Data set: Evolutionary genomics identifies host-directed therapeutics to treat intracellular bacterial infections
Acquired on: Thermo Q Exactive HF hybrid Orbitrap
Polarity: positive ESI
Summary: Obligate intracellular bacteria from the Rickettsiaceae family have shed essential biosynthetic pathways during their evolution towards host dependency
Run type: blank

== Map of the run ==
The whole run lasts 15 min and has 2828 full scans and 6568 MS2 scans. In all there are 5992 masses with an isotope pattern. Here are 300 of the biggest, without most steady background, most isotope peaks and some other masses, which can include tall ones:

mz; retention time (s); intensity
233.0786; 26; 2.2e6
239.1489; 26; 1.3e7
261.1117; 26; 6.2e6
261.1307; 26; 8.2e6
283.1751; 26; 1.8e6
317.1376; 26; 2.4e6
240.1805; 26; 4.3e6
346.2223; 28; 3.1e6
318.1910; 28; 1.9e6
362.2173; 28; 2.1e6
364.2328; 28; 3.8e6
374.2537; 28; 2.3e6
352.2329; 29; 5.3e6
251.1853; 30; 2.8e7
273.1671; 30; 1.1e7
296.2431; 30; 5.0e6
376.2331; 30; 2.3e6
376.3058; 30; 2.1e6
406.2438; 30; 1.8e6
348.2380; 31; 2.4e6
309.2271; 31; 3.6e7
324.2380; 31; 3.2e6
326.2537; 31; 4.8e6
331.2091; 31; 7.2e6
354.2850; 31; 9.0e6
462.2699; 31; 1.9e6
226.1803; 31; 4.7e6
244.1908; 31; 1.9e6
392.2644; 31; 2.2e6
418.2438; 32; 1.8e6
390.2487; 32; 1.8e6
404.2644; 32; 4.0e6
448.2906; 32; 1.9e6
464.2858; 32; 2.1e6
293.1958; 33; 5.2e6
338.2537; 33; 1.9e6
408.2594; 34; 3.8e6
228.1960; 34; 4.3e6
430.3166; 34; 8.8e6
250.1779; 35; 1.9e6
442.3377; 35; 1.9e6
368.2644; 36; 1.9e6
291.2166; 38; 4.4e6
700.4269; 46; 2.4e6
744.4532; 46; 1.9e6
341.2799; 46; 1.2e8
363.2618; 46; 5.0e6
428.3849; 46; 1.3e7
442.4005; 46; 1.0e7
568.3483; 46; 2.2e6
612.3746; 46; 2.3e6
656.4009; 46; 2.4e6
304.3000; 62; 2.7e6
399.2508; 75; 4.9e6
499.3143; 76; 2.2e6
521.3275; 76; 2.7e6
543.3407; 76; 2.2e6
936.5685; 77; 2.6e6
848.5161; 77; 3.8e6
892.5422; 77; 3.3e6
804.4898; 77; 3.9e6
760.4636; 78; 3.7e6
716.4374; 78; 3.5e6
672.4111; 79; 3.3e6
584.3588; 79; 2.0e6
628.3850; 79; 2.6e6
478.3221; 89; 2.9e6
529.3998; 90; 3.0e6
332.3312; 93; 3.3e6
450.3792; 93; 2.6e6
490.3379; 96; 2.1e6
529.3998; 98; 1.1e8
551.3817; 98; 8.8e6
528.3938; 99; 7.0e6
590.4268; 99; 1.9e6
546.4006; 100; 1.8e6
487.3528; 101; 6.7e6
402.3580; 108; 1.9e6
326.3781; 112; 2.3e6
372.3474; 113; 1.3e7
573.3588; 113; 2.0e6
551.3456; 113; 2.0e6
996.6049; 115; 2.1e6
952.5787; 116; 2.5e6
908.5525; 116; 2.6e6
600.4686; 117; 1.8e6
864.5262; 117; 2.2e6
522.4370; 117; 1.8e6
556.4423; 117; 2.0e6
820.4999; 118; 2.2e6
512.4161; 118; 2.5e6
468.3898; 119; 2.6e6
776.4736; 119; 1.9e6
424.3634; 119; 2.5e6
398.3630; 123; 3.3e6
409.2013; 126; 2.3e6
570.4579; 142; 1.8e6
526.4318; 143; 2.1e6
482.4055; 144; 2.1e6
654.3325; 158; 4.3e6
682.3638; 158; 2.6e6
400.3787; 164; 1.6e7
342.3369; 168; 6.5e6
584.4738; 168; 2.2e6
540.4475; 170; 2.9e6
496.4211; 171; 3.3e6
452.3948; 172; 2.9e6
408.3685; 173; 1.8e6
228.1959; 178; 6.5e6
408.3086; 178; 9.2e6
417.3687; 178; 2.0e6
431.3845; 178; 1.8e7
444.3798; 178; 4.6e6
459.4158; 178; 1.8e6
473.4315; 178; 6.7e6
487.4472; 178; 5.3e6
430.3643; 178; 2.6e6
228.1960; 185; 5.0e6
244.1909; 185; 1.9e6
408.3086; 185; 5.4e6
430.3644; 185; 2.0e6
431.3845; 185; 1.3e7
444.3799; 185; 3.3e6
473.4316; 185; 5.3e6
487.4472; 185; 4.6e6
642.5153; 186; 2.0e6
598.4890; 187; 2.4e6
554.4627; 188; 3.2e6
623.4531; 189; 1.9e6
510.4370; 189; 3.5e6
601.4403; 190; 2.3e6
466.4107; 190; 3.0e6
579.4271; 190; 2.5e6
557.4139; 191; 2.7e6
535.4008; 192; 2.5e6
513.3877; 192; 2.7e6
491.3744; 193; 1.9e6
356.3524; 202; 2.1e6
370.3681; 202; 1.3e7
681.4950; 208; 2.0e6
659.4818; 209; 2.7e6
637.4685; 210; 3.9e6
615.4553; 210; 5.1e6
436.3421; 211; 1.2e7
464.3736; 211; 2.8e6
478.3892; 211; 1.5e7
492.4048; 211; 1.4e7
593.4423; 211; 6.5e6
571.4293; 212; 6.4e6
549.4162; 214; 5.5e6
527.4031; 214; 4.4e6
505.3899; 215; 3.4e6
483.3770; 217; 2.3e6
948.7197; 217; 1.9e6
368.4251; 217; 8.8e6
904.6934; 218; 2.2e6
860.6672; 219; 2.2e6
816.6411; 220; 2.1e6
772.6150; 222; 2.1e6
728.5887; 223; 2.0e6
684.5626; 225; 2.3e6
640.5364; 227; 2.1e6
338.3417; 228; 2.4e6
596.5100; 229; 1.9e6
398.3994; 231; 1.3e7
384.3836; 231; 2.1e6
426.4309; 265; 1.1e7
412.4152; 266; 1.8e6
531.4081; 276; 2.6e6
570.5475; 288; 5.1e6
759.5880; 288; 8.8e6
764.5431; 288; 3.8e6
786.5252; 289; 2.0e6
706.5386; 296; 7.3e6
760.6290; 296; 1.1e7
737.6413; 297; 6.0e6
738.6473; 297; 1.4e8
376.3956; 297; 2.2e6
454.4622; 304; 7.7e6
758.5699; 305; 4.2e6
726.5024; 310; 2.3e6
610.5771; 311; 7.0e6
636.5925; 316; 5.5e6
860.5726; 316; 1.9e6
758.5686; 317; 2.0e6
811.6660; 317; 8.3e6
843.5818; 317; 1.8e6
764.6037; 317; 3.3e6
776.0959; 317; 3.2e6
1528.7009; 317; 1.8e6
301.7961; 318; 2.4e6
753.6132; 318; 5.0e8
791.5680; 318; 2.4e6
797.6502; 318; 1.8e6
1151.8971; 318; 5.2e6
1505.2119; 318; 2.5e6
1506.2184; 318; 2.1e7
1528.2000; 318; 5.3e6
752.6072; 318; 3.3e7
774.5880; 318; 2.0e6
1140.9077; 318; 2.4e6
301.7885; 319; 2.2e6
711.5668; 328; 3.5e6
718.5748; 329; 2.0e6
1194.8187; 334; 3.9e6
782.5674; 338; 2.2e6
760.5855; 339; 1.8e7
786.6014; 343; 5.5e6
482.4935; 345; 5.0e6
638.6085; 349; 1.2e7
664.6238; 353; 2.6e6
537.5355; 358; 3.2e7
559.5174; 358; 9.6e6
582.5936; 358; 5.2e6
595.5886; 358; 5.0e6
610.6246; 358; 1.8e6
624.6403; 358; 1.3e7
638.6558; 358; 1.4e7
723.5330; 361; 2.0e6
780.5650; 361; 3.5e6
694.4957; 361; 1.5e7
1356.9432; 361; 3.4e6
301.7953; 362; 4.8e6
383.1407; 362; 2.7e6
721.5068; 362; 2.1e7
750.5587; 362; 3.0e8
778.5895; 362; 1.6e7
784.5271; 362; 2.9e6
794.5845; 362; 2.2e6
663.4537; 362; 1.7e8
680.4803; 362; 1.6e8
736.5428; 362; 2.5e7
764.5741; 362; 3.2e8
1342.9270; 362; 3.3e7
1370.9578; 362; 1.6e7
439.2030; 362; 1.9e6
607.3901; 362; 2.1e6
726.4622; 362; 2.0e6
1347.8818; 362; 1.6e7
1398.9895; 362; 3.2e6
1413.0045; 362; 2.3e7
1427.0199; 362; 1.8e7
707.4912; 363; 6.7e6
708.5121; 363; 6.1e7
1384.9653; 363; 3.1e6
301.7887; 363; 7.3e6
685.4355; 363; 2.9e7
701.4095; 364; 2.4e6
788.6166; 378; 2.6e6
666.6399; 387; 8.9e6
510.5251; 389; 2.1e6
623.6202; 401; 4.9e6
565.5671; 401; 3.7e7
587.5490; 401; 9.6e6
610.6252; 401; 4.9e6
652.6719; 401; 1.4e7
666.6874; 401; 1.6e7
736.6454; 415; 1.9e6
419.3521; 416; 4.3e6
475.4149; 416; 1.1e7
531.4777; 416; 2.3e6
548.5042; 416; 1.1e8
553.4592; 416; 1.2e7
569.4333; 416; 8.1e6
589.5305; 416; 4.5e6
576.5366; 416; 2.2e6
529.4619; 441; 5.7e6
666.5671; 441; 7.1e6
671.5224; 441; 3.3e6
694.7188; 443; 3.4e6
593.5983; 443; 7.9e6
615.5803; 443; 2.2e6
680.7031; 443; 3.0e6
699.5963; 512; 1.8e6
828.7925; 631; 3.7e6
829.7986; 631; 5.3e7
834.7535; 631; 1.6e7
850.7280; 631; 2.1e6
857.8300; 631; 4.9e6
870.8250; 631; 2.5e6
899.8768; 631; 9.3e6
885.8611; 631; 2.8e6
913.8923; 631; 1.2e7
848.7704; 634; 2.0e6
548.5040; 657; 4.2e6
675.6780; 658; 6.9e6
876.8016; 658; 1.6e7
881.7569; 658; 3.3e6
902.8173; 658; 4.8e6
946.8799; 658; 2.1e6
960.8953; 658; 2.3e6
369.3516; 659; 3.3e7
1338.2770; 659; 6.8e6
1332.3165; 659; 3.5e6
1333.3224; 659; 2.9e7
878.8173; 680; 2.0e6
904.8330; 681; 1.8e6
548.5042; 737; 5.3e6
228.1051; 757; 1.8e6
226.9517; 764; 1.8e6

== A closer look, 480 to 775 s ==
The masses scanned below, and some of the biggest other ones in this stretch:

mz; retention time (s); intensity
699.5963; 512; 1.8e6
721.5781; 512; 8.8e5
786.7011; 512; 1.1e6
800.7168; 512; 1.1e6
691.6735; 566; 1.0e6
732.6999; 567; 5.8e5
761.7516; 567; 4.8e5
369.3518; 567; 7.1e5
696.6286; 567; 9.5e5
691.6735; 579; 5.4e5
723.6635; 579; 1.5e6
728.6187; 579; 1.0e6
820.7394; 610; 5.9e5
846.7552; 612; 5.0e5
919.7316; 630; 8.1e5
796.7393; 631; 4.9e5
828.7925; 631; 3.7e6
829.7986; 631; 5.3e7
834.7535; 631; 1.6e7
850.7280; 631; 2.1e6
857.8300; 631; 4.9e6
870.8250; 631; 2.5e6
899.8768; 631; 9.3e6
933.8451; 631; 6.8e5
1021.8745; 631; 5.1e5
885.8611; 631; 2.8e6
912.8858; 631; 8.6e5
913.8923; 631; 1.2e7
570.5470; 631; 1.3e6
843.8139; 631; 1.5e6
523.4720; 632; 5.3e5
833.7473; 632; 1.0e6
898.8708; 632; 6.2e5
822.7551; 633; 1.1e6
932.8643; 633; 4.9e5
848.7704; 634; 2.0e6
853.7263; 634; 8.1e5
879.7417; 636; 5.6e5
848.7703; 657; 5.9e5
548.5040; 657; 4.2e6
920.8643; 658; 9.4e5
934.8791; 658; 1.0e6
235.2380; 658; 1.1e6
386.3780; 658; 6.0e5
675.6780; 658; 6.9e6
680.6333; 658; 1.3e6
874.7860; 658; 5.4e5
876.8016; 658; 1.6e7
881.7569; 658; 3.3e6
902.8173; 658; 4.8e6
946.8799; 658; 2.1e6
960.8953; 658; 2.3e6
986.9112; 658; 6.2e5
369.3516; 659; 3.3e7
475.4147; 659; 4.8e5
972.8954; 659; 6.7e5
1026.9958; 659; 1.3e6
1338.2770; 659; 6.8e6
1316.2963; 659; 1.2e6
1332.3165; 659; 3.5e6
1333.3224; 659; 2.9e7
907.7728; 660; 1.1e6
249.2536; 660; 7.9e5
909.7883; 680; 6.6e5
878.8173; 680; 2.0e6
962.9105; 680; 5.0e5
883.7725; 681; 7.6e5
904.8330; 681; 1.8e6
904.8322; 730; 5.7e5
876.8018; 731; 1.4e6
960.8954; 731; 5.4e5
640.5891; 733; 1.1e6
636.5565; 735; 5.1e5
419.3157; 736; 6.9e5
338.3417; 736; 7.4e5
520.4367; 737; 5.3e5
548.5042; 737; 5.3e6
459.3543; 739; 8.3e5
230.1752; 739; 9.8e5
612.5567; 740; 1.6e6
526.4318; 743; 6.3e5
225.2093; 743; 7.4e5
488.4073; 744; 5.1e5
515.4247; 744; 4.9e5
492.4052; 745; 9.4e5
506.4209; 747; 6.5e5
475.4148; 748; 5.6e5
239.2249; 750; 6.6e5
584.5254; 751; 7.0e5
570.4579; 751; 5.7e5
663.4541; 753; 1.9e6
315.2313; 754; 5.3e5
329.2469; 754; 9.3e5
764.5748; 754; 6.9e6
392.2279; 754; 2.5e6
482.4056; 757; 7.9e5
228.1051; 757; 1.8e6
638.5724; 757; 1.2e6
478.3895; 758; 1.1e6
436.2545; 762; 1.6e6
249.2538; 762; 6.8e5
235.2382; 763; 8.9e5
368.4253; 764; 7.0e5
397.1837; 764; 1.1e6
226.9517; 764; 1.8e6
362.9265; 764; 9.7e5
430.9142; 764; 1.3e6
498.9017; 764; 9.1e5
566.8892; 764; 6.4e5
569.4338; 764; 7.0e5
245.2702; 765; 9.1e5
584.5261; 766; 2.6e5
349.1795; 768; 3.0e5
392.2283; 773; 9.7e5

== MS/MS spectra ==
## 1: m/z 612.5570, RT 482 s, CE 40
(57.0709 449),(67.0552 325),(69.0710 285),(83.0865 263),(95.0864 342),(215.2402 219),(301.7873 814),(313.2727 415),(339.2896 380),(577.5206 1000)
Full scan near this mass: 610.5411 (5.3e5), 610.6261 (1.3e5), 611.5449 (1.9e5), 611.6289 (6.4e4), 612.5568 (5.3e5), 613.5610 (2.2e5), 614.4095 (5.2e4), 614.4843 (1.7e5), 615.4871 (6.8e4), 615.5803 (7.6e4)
The ion is C37H74NO5+.

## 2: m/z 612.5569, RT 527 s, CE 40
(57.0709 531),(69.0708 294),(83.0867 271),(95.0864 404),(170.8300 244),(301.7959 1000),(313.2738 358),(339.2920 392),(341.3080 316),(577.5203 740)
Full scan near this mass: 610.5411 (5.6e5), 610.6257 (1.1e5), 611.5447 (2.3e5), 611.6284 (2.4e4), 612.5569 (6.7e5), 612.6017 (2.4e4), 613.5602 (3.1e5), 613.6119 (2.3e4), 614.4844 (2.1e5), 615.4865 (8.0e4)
Level 3: DG 34:1 | C37H70O5 | [M+NH4]+.
Assigned peaks: 57.0709: C4H9+; 69.0708: C5H9+; 83.0867: C6H11+; 95.0864: C7H11+; 339.2920: C21H39O3+; 341.3080: C21H41O3+

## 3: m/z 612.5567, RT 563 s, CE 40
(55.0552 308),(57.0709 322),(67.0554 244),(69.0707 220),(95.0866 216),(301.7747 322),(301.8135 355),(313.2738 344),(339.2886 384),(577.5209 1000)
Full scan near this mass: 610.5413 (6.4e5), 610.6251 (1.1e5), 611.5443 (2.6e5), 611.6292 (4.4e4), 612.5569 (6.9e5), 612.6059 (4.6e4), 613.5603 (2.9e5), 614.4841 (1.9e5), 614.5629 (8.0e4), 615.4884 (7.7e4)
The ion is C37H74NO5+.

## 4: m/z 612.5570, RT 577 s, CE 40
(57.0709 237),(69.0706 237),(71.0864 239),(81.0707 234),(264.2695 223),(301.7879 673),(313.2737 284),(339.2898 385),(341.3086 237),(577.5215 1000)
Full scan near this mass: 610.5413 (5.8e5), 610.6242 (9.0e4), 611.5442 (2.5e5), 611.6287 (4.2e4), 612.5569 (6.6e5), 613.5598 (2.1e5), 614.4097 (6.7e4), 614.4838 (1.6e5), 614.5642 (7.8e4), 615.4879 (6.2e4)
The ion is C37H74NO5+. Likely class: Glycerolipids.
Assigned peaks: 57.0709: C4H9+; 69.0706: C5H9+; 71.0864: C5H11+; 81.0707: C6H9+; 264.2695: C18H34N+; 577.5215: C37H69O4+

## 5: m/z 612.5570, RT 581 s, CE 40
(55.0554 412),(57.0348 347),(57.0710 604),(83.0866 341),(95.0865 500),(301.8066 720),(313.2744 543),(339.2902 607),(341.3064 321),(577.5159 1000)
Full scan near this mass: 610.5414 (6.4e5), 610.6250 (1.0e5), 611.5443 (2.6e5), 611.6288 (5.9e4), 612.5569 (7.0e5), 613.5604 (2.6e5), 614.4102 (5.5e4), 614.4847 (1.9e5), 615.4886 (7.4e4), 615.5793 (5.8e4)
The ion is C37H74NO5+. Likely class: Glycerolipids.
Assigned peaks: 55.0554: C4H7+; 57.0348: C3H5O+; 57.0710: C4H9+; 83.0866: C6H11+; 95.0865: C7H11+; 341.3064: C21H41O3+

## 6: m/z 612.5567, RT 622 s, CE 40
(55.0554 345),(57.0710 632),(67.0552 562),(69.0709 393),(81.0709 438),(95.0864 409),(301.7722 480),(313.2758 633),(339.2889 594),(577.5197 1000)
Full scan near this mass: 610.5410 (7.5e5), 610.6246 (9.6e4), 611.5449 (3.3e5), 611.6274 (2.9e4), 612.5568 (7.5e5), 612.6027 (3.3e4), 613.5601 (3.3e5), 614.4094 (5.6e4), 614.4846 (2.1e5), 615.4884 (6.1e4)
The ion is C37H74NO5+. Likely class: Glycerolipids.
Assigned peaks: 55.0554: C4H7+; 57.0710: C4H9+; 67.0552: C5H7+; 69.0709: C5H9+; 81.0709: C6H9+; 95.0864: C7H11+; 313.2758: C19H37O3+

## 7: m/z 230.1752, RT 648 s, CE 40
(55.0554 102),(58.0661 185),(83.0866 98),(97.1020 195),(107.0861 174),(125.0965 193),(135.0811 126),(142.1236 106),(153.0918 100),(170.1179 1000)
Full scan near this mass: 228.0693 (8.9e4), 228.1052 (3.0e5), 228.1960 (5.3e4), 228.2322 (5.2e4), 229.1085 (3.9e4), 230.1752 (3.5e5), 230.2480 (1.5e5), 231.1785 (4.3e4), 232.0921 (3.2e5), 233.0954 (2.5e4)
Likely formula C12H23NO3 ([M+H]+, ion C12H24NO3+).
Assigned peaks: 55.0554: C4H7+; 58.0661: C3H8N+; 83.0866: C6H11+; 97.1020: C7H13+; 107.0861: C8H11+; 125.0965: C8H13O+; 135.0811: C9H11O+; 142.1236: C8H16NO+; 153.0918: C9H13O2+; 170.1179: C9H16NO2+

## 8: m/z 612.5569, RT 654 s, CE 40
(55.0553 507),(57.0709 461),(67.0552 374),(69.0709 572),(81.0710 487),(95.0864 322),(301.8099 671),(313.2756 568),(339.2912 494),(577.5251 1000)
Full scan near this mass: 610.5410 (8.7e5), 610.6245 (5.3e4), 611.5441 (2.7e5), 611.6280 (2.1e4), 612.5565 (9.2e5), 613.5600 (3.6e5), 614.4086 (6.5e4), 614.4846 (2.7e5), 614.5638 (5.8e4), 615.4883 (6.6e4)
The ion is C37H74NO5+.
Assigned peaks: 55.0553: C4H7+; 57.0709: C4H9+; 67.0552: C5H7+; 69.0709: C5H9+; 81.0710: C6H9+; 95.0864: C7H11+; 313.2756: C19H37O3+; 339.2912: C21H39O3+

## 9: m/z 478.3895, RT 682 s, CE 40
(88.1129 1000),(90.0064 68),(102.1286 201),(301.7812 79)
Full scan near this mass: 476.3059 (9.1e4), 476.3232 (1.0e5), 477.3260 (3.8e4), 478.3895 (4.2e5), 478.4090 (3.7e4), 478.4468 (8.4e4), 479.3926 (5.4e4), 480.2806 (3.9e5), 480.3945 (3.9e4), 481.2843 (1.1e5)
Tentative composition C29H52NO4+. Likely class: Steroids and steroid derivatives.
Assigned peaks: 88.1129: C5H14N+; 102.1286: C6H16N+

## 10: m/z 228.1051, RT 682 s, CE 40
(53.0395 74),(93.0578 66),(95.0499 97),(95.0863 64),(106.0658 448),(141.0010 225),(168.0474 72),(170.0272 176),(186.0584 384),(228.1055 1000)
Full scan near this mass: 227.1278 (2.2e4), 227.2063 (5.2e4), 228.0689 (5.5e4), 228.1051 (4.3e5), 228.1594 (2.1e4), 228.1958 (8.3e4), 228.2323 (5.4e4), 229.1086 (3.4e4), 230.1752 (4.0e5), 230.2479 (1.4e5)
Likely metal adduct ion.

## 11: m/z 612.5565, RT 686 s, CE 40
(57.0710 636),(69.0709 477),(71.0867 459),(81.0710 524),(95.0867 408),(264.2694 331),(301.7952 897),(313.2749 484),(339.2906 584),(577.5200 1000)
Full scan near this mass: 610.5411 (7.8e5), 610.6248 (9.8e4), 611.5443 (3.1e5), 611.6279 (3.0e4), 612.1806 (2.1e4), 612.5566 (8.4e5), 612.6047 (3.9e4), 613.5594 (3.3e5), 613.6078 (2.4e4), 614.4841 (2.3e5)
The fragments point to diacylglycerol: DG 16:0_18:1, C37H70O5, [M+NH4]+.
Assigned peaks: 57.0710: C4H9+; 69.0709: C5H9+; 71.0867: C5H11+; 81.0710: C6H9+; 95.0867: C7H11+; 264.2694: C18H34N+; 313.2749: C19H37O3+; 339.2906: C21H39O3+

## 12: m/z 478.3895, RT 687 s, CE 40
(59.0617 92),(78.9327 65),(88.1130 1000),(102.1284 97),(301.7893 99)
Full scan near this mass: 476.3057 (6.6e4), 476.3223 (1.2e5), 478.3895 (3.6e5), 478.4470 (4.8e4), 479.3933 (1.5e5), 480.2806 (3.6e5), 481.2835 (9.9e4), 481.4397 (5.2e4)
The ion is C29H52NO4+.
Assigned peaks: 88.1130: C5H14N+; 102.1284: C6H16N+

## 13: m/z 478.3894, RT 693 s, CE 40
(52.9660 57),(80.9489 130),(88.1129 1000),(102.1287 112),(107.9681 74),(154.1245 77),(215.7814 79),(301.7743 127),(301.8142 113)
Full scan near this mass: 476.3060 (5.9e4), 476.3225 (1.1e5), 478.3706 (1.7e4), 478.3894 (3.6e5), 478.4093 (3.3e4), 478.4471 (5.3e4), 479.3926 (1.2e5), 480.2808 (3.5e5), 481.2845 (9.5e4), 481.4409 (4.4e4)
Tentative composition C29H52NO4+. A better scan would help confirm this.
Assigned peaks: 88.1129: C5H14N+; 102.1287: C6H16N+; 154.1245: C9H16NO+

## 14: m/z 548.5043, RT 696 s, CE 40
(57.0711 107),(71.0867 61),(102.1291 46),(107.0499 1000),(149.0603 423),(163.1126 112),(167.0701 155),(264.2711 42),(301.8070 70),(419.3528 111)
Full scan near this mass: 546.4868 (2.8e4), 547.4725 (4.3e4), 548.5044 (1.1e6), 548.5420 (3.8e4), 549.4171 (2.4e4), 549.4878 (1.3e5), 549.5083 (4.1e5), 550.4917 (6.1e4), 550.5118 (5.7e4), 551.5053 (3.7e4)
Likely Irganox 1076, CCCCCCCCCCCCCCCCCCOC(=O)CCc1cc(C(C)(C)C)c(O)c(C(C)(C)C)c1 or a close isomer (C35H62O3, [M+NH4]+). Likely class: Fatty Acyls.
Assigned peaks: 57.0711: C4H9+; 71.0867: C5H11+; 107.0499: C7H7O+; 149.0603: C9H9O2+; 163.1126: C11H15O+; 264.2711: C18H34N+

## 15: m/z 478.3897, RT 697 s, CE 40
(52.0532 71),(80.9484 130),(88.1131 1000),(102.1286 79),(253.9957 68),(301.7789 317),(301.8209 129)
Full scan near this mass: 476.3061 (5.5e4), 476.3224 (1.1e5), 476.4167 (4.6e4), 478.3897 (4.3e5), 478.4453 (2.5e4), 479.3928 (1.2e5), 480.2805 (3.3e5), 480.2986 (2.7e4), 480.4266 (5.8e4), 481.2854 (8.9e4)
Tentative composition C29H52NO4+.
Assigned peaks: 88.1131: C5H14N+; 102.1286: C6H16N+

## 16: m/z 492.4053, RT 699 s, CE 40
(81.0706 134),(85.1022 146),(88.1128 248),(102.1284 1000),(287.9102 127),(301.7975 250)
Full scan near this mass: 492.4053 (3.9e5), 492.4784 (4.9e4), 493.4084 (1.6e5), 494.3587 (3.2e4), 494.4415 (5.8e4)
Tentative composition C30H54NO4+.
Assigned peaks: 81.0706: C6H9+; 85.1022: C6H13+

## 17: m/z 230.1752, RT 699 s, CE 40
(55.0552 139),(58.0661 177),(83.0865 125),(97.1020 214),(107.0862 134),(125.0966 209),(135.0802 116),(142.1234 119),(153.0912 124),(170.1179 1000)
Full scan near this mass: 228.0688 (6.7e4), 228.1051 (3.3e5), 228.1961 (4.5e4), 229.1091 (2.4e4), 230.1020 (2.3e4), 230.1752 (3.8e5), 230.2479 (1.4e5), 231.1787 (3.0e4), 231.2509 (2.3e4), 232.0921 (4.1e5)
Likely formula C12H23NO3 ([M+H]+, ion C12H24NO3+).
Assigned peaks: 55.0552: C4H7+; 58.0661: C3H8N+; 83.0865: C6H11+; 97.1020: C7H13+; 107.0862: C8H11+; 125.0966: C8H13O+; 142.1234: C8H16NO+; 153.0912: C9H13O2+; 170.1179: C9H16NO2+

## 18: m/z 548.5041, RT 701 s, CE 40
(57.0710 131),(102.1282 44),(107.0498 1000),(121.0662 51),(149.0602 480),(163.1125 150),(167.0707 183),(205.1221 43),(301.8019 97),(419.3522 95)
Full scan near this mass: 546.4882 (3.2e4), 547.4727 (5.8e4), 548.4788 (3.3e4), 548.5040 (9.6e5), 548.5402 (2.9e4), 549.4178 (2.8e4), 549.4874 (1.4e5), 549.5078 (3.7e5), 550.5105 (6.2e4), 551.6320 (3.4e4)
Likely Irganox 1076, CCCCCCCCCCCCCCCCCCOC(=O)CCc1cc(C(C)(C)C)c(O)c(C(C)(C)C)c1 or a close isomer (C35H62O3, [M+NH4]+). Likely class: Fatty Acyls.
Assigned peaks: 57.0710: C4H9+; 107.0498: C7H7O+; 121.0662: C8H9O+; 149.0602: C9H9O2+; 163.1125: C11H15O+; 167.0707: C9H11O3+

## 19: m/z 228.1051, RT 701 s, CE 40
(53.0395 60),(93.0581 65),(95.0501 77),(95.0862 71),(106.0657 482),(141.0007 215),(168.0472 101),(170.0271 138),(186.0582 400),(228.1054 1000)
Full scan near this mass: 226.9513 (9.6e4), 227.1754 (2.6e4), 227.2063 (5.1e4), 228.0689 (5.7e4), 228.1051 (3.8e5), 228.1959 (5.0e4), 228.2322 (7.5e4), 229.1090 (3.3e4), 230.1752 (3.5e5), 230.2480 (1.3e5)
Likely metal adduct ion.

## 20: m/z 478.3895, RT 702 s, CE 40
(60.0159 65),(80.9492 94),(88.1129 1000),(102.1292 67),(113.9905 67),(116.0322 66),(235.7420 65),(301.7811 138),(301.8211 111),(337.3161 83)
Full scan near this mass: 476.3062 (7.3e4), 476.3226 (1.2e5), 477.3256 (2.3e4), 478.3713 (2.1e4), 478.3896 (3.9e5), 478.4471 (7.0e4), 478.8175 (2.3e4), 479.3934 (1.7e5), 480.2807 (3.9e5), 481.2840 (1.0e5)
Tentative composition C29H52NO4+.
Assigned peaks: 88.1129: C5H14N+; 102.1292: C6H16N+

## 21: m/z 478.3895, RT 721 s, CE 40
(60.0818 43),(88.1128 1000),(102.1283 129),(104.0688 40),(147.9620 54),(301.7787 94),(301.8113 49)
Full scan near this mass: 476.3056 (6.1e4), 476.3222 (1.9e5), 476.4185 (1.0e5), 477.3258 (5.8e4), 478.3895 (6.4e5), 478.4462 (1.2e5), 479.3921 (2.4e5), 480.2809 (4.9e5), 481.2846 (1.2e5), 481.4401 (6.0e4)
Tentative composition C29H52NO4+.
Assigned peaks: 60.0818: C3H10N+; 88.1128: C5H14N+; 102.1283: C6H16N+

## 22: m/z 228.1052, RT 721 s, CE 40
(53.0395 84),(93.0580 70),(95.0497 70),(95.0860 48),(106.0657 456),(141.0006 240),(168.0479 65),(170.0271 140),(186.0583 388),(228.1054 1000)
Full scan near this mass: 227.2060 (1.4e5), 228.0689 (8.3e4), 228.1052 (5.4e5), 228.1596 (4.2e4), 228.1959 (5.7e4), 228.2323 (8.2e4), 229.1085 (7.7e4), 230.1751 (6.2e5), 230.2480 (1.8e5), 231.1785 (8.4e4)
Likely metal adduct ion.

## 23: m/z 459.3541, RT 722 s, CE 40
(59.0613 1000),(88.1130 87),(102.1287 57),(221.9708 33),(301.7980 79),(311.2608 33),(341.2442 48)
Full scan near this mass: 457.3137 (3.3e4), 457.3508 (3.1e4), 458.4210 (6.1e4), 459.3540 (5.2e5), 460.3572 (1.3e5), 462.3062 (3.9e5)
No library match. Formula: undetermined. Small ions: 102.1287 C6H16N+, 88.1130 C5H14N+.

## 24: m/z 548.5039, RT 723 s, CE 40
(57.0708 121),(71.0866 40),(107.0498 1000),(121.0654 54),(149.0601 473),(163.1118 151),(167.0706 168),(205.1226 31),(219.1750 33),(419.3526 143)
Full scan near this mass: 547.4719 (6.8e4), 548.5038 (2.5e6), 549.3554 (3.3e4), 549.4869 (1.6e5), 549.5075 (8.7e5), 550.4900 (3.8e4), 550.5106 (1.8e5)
Likely Irganox 1076, CCCCCCCCCCCCCCCCCCOC(=O)CCc1cc(C(C)(C)C)c(O)c(C(C)(C)C)c1 or a close isomer (C35H62O3, [M+NH4]+).
Assigned peaks: 57.0708: C4H9+; 107.0498: C7H7O+; 121.0654: C8H9O+; 149.0601: C9H9O2+; 163.1118: C11H15O+; 167.0706: C9H11O3+

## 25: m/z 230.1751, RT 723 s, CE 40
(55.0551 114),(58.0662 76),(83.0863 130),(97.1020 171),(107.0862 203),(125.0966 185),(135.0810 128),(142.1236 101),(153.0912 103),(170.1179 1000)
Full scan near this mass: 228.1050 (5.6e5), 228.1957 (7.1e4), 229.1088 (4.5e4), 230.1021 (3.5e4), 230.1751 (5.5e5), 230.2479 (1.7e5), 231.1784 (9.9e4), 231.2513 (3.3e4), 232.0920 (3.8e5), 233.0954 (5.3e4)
Likely formula C12H23NO3 ([M+H]+, ion C12H24NO3+). Likely class: Fatty Acyls.
Assigned peaks: 55.0551: C4H7+; 58.0662: C3H8N+; 83.0863: C6H11+; 97.1020: C7H13+; 107.0862: C8H11+; 125.0966: C8H13O+; 135.0810: C9H11O+; 142.1236: C8H16NO+; 153.0912: C9H13O2+; 170.1179: C9H16NO2+

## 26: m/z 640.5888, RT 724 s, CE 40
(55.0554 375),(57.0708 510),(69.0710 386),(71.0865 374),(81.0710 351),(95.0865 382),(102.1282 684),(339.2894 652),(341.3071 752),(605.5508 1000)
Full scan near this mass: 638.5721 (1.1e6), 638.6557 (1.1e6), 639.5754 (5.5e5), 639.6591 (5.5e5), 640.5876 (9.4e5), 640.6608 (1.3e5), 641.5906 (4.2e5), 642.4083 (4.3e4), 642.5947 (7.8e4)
Tentative composition C39H78NO5+.
Assigned peaks: 55.0554: C4H7+; 57.0708: C4H9+; 69.0710: C5H9+; 71.0865: C5H11+; 81.0710: C6H9+; 95.0865: C7H11+; 341.3071: C21H41O3+

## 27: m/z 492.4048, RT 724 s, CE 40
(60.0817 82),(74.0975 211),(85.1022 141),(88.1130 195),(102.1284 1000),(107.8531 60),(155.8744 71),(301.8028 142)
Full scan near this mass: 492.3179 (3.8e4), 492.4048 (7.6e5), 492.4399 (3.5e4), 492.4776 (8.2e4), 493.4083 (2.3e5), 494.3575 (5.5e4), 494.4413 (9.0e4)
Tentative composition C30H54NO4+.
Assigned peaks: 85.1022: C6H13+

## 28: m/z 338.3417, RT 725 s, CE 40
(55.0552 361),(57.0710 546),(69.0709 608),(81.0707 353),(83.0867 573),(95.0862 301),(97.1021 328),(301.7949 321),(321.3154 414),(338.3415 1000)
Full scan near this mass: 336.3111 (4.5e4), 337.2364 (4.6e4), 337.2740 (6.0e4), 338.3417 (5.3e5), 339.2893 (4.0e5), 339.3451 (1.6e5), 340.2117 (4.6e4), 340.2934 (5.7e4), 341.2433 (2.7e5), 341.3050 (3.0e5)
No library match. Formula: undetermined. Small ions: 97.1021 C7H13+, 95.0862 C7H11+, 81.0707 C6H9+, 69.0709 C5H9+.

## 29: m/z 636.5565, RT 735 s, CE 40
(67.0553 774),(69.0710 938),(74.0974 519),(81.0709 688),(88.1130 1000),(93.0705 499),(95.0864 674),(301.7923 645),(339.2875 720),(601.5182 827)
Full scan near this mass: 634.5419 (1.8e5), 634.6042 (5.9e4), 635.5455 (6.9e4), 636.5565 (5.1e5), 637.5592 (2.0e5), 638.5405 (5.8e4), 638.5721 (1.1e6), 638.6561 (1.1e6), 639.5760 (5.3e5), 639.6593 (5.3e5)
Tentative composition C39H74NO5+.
Assigned peaks: 67.0553: C5H7+; 69.0710: C5H9+; 81.0709: C6H9+; 93.0705: C7H9+; 95.0864: C7H11+

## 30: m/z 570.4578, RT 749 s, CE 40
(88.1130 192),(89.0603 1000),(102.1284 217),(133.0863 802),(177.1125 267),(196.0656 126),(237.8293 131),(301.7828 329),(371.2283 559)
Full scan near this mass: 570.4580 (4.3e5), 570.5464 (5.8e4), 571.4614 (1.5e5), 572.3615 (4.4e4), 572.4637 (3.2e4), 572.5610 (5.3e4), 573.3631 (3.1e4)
The ion is C29H64NO9+. Likely class: Organooxygen compounds.
Assigned peaks: 89.0603: C4H9O2+; 133.0863: C6H13O3+; 177.1125: C8H17O4+

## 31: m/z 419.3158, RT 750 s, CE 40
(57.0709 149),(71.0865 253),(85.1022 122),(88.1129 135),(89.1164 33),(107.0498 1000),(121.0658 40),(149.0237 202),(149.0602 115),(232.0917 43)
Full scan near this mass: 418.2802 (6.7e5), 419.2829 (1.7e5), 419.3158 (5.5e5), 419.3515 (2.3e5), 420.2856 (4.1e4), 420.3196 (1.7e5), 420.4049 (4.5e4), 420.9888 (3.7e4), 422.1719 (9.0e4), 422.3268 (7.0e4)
Likely formula C26H42O4 ([M+H]+, ion C26H43O4+).
Assigned peaks: 57.0709: C4H9+; 71.0865: C5H11+; 85.1022: C6H13+; 107.0498: C7H7O+; 121.0658: C8H9O+; 149.0237: C8H5O3+; 149.0602: C9H9O2+

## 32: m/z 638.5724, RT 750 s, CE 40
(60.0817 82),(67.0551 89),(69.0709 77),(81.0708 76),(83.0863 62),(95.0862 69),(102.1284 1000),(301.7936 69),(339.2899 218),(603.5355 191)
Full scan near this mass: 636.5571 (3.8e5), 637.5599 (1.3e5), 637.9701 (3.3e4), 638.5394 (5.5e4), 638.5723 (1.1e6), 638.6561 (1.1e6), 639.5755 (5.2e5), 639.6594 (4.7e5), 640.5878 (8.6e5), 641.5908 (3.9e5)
The ion is C39H76NO5+. Likely class: Glycerolipids.
Assigned peaks: 67.0551: C5H7+; 69.0709: C5H9+; 81.0708: C6H9+; 83.0863: C6H11+; 95.0862: C7H11+

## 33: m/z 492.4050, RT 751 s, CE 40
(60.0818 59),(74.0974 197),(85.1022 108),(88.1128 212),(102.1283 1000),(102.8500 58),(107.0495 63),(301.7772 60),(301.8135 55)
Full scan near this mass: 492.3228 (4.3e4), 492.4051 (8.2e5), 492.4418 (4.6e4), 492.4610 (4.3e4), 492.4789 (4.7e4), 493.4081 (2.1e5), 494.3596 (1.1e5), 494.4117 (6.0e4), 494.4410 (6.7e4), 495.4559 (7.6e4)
Tentative composition C30H54NO4+.
Assigned peaks: 85.1022: C6H13+; 107.0495: C7H7O+

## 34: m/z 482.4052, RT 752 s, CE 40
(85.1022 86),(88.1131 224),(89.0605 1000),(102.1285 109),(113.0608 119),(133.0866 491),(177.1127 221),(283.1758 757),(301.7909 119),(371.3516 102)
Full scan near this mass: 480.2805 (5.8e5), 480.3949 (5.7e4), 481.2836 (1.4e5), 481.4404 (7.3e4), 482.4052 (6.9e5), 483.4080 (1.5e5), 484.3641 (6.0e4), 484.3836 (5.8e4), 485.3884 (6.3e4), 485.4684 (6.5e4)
The ion is C25H56NO7+. Likely class: Organooxygen compounds.
Assigned peaks: 85.1022: C6H13+; 113.0608: C6H9O2+

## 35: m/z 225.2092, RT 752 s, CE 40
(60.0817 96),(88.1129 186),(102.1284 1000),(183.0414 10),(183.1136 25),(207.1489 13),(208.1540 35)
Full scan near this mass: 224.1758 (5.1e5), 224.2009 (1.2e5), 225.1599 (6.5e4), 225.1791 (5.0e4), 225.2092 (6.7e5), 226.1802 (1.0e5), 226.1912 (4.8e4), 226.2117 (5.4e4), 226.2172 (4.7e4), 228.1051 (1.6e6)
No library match. Formula: undetermined. Small ions: 102.1284 C6H16N+, 88.1129 C5H14N+, 60.0817 C3H10N+.

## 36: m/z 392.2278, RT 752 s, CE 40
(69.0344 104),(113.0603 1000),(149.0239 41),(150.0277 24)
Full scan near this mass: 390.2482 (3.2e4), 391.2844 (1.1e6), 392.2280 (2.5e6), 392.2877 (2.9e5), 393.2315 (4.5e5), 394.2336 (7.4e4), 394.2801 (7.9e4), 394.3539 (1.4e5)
Likely formula C18H30O8 ([M+NH4]+, ion C18H34NO8+).
Ranked candidates for C18H30O8 [M+NH4]+: C=C(C)C(=O)OCCOCCOCCOCCOCCOC(=O)C(=C)C: 53%; other: 47%
Assigned peaks: 69.0344: C4H5O+; 113.0603: C6H9O2+; 149.0239: C8H5O3+

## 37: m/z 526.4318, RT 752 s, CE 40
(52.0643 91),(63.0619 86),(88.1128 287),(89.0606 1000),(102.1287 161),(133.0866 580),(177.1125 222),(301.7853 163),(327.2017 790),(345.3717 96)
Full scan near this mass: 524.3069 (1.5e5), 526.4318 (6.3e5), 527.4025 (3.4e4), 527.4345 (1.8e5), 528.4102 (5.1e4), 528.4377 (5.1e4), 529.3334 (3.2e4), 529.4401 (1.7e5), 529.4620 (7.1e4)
The ion is C27H60NO8+. Likely class: Organooxygen compounds.

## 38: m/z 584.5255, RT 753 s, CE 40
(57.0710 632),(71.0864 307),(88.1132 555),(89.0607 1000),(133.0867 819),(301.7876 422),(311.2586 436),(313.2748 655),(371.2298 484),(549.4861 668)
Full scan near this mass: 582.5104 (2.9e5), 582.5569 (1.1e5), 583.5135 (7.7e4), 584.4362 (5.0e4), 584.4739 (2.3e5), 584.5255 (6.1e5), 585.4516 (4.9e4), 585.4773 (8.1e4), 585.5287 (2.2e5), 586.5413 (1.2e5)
The ion is C35H70NO5+.
Assigned peaks: 57.0710: C4H9+; 71.0864: C5H11+; 313.2748: C19H37O3+

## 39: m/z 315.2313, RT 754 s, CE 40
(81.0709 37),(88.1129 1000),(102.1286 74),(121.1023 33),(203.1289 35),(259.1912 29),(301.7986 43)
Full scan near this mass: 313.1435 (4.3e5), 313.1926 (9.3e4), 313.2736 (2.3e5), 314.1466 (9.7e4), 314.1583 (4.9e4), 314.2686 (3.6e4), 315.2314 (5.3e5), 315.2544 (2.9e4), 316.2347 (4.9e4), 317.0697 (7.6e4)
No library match. Formula: undetermined. Small ions: 102.1286 C6H16N+, 88.1129 C5H14N+.

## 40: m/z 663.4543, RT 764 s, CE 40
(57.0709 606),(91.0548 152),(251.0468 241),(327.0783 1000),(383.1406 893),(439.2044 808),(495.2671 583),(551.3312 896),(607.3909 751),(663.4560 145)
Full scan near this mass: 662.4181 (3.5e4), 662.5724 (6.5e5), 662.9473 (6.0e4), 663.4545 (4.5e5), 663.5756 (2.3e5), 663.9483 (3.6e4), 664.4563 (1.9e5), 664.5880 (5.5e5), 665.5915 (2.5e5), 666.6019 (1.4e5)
Tentative composition C42H64O4P+. This spectrum alone may not be enough to confirm it.

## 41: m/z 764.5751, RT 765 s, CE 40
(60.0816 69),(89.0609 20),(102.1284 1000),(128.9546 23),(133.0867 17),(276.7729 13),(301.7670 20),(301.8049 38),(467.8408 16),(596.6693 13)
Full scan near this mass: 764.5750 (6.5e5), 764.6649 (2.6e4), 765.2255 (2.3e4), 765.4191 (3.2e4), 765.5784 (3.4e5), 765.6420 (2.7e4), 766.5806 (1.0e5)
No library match. Formula: undetermined. Small ions: 102.1284 C6H16N+, 60.0816 C3H10N+.

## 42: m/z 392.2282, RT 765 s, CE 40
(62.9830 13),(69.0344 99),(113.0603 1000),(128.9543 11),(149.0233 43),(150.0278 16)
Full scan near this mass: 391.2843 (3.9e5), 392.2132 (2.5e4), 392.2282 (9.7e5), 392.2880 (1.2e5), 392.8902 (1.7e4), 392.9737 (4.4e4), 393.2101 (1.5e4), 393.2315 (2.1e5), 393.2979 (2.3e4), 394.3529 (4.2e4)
[M+NH4]+ of C18H30O8; best candidate, uncertain: C=C(C)C(=O)OCCOCCOCCOCCOCCOC(=O)C(=C)C.
Ranked candidates for C18H30O8 [M+NH4]+: C=C(C)C(=O)OCCOCCOCCOCCOCCOC(=O)C(=C)C: 68%; other: 32%
Assigned peaks: 69.0344: C4H5O+; 113.0603: C6H9O2+; 149.0233: C8H5O3+

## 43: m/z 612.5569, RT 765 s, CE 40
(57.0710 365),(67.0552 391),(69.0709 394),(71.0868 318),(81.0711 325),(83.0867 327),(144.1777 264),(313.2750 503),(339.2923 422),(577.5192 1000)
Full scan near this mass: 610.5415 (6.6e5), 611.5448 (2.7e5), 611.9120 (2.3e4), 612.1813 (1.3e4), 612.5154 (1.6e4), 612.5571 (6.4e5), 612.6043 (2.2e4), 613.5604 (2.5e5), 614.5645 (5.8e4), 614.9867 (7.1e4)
The ion is C37H74NO5+. Likely class: Glycerolipids.
Assigned peaks: 57.0710: C4H9+; 67.0552: C5H7+; 69.0709: C5H9+; 71.0868: C5H11+; 81.0711: C6H9+; 83.0867: C6H11+; 313.2750: C19H37O3+; 339.2923: C21H39O3+

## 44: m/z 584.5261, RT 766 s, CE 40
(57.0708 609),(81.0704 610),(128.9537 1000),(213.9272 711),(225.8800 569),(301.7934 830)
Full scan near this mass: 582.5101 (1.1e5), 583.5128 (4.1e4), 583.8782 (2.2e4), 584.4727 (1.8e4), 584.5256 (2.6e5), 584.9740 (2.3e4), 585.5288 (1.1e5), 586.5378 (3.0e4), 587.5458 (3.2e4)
Likely inorganic or metal-containing ion.

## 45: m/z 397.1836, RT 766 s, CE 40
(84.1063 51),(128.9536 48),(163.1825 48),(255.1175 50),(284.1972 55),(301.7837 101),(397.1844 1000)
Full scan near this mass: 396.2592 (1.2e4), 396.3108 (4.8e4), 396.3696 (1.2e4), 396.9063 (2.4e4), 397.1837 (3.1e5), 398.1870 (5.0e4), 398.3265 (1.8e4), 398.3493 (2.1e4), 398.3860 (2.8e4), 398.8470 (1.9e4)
The ion is C18H30NaO8+. This ion alone may not settle the call.

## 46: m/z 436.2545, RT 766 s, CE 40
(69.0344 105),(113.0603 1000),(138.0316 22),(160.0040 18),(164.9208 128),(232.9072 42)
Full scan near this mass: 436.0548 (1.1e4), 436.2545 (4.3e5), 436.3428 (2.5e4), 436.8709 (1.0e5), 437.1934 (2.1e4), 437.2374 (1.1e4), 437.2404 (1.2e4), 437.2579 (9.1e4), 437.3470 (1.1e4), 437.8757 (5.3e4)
Likely formula C20H34O9 ([M+NH4]+, ion C20H38NO9+). A better scan would help confirm this.
Ranked candidates for C20H34O9 [M+NH4]+: C=C(C)C(=O)OCCOCCOCCOCCOCCOCCOC(=O)C(=C)C: 44%; other: 56%
Assigned peaks: 69.0344: C4H5O+; 113.0603: C6H9O2+

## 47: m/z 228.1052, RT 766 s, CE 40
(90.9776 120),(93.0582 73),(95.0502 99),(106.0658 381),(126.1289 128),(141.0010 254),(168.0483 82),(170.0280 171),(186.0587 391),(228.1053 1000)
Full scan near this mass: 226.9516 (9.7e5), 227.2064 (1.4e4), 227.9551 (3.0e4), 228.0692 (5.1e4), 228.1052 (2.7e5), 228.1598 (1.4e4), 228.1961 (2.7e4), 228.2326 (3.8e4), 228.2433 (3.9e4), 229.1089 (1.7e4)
Likely metal adduct ion.

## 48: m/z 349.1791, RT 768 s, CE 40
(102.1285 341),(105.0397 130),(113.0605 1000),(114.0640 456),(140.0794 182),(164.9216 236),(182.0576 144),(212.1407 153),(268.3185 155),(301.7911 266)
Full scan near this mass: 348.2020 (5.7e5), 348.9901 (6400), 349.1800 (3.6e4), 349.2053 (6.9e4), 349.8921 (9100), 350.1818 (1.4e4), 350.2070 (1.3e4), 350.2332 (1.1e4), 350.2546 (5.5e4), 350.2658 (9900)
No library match. Formula: undetermined. Small ions: 113.0605 C6H9O2+, 102.1285 C6H16N+. The spectrum may be mixed.

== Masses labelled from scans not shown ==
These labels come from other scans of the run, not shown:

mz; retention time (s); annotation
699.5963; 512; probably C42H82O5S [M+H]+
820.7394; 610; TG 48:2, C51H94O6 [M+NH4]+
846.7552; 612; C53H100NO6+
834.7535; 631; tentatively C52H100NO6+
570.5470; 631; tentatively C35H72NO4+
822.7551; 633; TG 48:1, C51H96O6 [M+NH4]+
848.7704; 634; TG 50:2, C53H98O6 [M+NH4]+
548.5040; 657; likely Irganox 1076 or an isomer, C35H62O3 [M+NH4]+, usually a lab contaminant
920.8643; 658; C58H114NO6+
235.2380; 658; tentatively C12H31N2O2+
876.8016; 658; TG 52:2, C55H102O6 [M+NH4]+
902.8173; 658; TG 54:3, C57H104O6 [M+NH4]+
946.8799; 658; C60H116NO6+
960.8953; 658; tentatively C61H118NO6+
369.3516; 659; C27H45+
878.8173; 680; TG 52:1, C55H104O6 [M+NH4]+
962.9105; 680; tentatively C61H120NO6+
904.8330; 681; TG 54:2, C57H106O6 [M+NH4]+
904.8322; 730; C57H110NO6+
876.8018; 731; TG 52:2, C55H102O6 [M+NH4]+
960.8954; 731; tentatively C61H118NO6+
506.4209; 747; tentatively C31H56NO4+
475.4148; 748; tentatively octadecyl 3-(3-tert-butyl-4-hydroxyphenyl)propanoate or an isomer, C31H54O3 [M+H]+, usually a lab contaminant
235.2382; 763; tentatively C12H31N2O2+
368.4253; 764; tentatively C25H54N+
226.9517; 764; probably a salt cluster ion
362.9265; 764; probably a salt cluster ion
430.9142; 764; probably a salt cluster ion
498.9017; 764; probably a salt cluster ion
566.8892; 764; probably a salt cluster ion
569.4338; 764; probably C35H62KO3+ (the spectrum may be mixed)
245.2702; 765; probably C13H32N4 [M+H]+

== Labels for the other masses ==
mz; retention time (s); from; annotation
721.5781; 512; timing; probably [M+Na]+ of the molecule that gives 699.5963 (C42H82O5S)
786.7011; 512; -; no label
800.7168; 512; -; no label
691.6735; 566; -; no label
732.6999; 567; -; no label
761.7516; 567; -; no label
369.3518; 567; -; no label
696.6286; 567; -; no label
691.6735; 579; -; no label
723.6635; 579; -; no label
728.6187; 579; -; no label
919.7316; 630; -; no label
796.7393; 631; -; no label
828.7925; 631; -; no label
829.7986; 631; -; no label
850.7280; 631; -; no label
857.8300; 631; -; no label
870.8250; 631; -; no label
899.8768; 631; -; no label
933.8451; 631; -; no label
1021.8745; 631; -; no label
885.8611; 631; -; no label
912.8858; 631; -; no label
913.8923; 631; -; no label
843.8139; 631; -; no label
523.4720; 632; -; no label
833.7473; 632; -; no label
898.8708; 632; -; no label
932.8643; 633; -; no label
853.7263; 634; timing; probably [M+Na]+ of the molecule that gives 848.7704 (TG 50:2)
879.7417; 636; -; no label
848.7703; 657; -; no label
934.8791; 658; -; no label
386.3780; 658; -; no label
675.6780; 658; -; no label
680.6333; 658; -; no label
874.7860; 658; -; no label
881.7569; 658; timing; probably [M+Na]+ of the molecule that gives 876.8016 (TG 52:2)
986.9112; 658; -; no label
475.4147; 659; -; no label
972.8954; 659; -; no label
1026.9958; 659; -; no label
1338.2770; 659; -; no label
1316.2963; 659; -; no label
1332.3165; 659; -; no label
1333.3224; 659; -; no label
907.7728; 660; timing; probably [M+Na]+ of the molecule that gives 902.8173 (TG 54:3)
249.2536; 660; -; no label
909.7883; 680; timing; probably [M+Na]+ of the molecule that gives 904.8330 (TG 54:2)
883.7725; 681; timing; probably [M+Na]+ of the molecule that gives 878.8173 (TG 52:1)
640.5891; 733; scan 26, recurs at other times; tentatively C39H78NO5+ (perhaps background, or a peak's tail)
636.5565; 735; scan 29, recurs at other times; tentatively C39H74NO5+ (perhaps background, or a peak's tail)
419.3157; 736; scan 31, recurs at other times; probably C26H42O4 [M+H]+ (perhaps background, or a peak's tail)
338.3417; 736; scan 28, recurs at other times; no label (perhaps background, or a peak's tail)
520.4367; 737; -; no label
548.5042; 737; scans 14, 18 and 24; likely Irganox 1076 or an isomer, C35H62O3 [M+NH4]+, usually a lab contaminant
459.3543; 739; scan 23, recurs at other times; no label (perhaps background, or a peak's tail)
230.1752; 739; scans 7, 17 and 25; probably C12H23NO3 [M+H]+
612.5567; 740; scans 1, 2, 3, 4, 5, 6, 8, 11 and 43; DG 34:1, C37H70O5 [M+NH4]+
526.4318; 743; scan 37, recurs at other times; C27H60NO8+ (perhaps background, or a peak's tail)
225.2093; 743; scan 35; no label
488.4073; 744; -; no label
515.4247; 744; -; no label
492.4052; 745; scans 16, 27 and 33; tentatively C30H54NO4+
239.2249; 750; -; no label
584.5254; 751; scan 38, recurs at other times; C35H70NO5+ (perhaps background, or a peak's tail)
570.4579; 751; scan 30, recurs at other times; C29H64NO9+ (perhaps background, or a peak's tail)
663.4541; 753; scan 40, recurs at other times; tentatively C42H64O4P+ (perhaps background, or a peak's tail)
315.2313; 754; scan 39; no label
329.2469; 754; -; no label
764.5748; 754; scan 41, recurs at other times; no label (perhaps background, or a peak's tail)
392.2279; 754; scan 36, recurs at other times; probably C18H30O8 [M+NH4]+ (perhaps background, or a peak's tail)
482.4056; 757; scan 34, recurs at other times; C25H56NO7+ (perhaps background, or a peak's tail)
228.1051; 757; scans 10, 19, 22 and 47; probably a metal adduct ion
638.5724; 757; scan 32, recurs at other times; C39H76NO5+ (perhaps background, or a peak's tail)
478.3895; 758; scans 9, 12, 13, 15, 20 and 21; tentatively C29H52NO4+
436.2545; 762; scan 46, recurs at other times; probably C20H34O9 [M+NH4]+ (perhaps background, or a peak's tail)
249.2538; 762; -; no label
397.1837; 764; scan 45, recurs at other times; probably C18H30NaO8+ (perhaps background, or a peak's tail)
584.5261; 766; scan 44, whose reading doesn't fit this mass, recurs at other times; no label (perhaps background, or a peak's tail)
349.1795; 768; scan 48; no label
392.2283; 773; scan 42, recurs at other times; tentatively C=C(C)C(=O)OCCOCCOCCOCCOCCOC(=O)C(=C)C, C18H30O8 [M+NH4]+, usually a lab contaminant (perhaps background, or a peak's tail)

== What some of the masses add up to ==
- At 512 s, 2 masses probably come from one molecule, C42H82O5S: 699.5963 [M+H]+ and 721.5781 [M+Na]+.
- At 634 s, 2 masses probably come from one molecule, TG 50:2 (C53H98O6): 848.7704 [M+NH4]+ and 853.7263 [M+Na]+.
- At 658 s, 2 masses probably come from one molecule, TG 52:2 (C55H102O6): 876.8016 [M+NH4]+ and 881.7569 [M+Na]+.
- At 658 s, 2 masses probably come from one molecule, TG 54:3 (C57H104O6): 902.8173 [M+NH4]+ and 907.7728 [M+Na]+.
- At 680 s, 2 masses probably come from one molecule, TG 52:1 (C55H104O6): 878.8173 [M+NH4]+ and 883.7725 [M+Na]+.
- At 681 s, 2 masses probably come from one molecule, TG 54:2 (C57H106O6): 904.8330 [M+NH4]+ and 909.7883 [M+Na]+.